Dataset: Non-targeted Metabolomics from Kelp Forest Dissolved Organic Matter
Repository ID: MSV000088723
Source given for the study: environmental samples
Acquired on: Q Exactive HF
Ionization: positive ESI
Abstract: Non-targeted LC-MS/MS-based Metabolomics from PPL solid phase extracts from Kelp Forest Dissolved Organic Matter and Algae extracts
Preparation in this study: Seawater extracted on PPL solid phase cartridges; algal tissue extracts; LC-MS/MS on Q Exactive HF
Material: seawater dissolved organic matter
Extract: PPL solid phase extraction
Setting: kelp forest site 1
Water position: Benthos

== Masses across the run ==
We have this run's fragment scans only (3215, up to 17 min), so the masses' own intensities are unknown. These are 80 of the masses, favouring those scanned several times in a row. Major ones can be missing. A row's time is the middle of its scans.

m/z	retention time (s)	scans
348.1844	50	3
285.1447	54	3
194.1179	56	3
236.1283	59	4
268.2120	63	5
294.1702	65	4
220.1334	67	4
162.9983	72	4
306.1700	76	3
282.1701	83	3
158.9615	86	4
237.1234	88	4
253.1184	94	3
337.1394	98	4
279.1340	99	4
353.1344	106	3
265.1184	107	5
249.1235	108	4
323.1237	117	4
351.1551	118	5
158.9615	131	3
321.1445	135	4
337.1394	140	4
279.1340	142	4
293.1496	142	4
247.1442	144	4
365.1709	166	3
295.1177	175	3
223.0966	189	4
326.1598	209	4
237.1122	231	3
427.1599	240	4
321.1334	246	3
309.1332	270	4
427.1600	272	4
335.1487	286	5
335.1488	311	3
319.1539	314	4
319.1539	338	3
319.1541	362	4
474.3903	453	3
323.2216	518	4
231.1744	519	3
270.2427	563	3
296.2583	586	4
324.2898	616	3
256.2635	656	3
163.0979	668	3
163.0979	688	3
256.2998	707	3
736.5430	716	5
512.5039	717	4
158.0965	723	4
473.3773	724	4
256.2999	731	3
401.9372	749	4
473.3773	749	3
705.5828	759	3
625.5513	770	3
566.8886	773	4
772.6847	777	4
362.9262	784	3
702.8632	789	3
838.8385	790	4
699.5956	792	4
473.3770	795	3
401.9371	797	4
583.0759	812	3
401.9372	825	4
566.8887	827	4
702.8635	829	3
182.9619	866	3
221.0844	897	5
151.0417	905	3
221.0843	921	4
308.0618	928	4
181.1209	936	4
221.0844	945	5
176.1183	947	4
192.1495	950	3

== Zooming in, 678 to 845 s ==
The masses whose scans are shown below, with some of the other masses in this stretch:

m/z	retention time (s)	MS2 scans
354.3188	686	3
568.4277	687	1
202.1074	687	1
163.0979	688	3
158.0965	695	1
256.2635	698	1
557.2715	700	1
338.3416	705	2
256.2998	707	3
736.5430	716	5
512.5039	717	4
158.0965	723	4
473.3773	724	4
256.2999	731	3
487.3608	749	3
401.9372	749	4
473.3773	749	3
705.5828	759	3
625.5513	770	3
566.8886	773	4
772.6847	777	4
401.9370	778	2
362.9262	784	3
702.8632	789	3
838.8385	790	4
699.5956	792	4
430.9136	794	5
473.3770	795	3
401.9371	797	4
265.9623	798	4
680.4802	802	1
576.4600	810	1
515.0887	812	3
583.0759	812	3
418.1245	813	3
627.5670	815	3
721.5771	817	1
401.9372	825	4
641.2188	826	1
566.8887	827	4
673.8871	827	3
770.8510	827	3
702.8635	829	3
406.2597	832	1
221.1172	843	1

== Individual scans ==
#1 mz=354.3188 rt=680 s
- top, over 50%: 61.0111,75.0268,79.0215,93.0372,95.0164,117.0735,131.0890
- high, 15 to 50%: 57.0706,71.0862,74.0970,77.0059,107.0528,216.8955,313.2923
By mass alone: 74.0970 C4H12N+, 71.0862 C5H11+. No formula scored well. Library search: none.

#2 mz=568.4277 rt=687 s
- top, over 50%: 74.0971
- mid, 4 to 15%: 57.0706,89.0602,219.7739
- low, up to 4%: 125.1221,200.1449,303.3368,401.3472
By mass alone: 89.0602 C4H9O2+, 74.0971 C4H12N+. No formula scored well. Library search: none.

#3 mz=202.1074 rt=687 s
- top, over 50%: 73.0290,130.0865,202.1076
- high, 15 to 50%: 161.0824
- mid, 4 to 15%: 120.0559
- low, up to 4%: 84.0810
Ion formula C9H16NO4+; adduct and structure open. Class: Carboxylic acids and derivatives. A better scan would help confirm this.
Peaks: 202.1076 precursor; 130.0865 C6H12NO2+; 73.0290 C3H5O2+

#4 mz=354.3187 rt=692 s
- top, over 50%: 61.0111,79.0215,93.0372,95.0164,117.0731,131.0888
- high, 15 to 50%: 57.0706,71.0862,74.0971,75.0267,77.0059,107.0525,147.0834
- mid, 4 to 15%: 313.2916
By mass alone: 74.0971 C4H12N+, 71.0862 C5H11+. No formula scored well. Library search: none.

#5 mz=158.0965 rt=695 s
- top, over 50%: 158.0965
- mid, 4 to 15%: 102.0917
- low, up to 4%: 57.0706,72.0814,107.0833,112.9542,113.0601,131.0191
Best ion formula, uncertain: C11H12N+. Possibly formed in the source.

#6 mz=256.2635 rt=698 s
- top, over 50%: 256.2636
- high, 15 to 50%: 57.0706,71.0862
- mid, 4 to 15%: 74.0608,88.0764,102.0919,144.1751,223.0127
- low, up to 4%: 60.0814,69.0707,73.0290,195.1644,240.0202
Ion C16H34NO+, likely [M+H]+ of C16H33NO; structure open.
Peaks: 256.2636 precursor; 144.1751 C9H22N+; 102.0919 C5H12NO+; 88.0764 C4H10NO+; 74.0608 C3H8NO+; 71.0862 C5H11+; 69.0707 C5H9+; 60.0814 C3H10N+; 57.0706 C4H9+
Ranked candidates for C16H33NO [M+H]+: N-nonylheptanamide, CCCCCCCCCNC(=O)CCCCCC, p=0.20; Palmitamide, CCCCCCCCCCCCCCCC(N)=O, p=0.14; amylamine-C11:0, CCCCCCCCCCC(=O)NCCCCC, p=0.04; N-(7-methyloctyl)heptanamide, CCCCCCC(=O)NCCCCCCC(C)C, p=0.04; N-hexyldecanamide, CCCCCCCCCC(=O)NCCCCCC, p=0.03; other, p=0.55

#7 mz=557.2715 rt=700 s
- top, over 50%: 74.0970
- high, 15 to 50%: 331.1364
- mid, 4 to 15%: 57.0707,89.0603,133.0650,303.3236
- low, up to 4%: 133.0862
By mass alone: 89.0603 C4H9O2+, 74.0970 C4H12N+. Candidate ion formulas, none certain: C26H41N2O11+ 0.09. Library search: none.

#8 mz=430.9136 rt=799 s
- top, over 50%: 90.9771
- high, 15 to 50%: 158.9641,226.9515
Reads as salt cluster ion.

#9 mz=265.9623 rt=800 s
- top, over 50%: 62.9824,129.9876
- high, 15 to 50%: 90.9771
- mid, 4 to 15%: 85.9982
Reads as inorganic or metal-containing ion.

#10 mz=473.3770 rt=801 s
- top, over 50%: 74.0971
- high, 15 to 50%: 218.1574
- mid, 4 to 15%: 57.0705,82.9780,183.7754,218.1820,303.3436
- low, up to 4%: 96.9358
By mass alone: 74.0971 C4H12N+, 57.0705 C4H9+. Candidate ion formulas, none certain: C26H53N2O3S+ 0.31. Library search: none.

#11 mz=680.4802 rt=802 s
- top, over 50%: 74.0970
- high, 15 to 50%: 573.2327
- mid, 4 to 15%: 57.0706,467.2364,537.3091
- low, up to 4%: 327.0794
By mass alone: 74.0970 C4H12N+. Candidate ion formulas, none certain: C42H67NO4P+ 0.27. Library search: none.

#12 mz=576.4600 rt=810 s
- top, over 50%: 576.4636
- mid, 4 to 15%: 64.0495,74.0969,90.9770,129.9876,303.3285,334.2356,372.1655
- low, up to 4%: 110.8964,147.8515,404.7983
Ion formula C33H63NNaO5+; adduct and structure open. This ion alone may not settle the call.

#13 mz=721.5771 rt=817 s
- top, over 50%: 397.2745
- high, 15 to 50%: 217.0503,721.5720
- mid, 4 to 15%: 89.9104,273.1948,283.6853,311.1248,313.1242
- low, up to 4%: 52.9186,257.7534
Best ion formula, uncertain: C47H77O5+.
Peaks: 721.5720 precursor; 397.2745 C26H37O3+; 217.0503 C12H9O4+

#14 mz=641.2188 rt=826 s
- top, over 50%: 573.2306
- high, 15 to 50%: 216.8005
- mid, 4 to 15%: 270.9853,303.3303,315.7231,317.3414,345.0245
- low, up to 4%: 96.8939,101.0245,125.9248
Candidate ion formulas, none certain: C31H38NaO13+ 0.14. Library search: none.

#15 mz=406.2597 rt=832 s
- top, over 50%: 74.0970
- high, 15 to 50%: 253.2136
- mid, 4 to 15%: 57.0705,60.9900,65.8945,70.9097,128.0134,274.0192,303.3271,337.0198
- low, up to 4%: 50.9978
By mass alone: 74.0970 C4H12N+, 57.0705 C4H9+. No formula scored well. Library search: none.

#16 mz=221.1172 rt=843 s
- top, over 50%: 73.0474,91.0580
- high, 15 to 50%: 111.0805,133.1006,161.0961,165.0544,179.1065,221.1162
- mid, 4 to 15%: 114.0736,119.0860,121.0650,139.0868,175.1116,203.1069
Ion formula C13H17O3+; adduct and structure open. Much of the strong signal is not assigned to this ion.

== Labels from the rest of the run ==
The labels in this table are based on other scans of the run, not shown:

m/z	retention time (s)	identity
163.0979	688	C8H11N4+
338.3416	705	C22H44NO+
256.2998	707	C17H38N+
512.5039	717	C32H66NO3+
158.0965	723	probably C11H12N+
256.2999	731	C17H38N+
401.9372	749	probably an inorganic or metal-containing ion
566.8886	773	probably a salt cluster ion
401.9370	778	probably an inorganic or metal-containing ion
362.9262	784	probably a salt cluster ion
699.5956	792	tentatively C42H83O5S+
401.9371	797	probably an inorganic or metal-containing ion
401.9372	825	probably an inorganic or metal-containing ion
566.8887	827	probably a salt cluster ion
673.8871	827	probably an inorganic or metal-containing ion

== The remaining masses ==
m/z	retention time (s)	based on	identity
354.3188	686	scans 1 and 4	not assigned
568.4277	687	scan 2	not assigned
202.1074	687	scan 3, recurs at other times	probably C9H16NO4+ (perhaps background, or a peak's tail)
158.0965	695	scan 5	tentatively C11H12N+
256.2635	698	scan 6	probably C16H33NO [M+H]+
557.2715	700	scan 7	not assigned
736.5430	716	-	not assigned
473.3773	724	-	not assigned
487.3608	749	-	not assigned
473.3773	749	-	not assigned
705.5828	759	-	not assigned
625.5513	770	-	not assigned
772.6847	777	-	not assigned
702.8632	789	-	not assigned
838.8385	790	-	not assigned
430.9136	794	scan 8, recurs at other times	probably a salt cluster ion (perhaps background, or a peak's tail)
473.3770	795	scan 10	not assigned
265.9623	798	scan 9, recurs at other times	probably an inorganic or metal-containing ion (perhaps background, or a peak's tail)
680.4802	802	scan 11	not assigned
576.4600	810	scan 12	probably C33H63NNaO5+
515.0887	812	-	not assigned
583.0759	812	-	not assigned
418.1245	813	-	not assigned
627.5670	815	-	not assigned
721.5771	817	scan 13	tentatively C47H77O5+
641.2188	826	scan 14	not assigned
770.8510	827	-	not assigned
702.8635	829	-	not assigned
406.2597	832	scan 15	not assigned
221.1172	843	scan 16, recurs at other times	probably C13H17O3+ (the spectrum may be mixed) (perhaps background, or a peak's tail)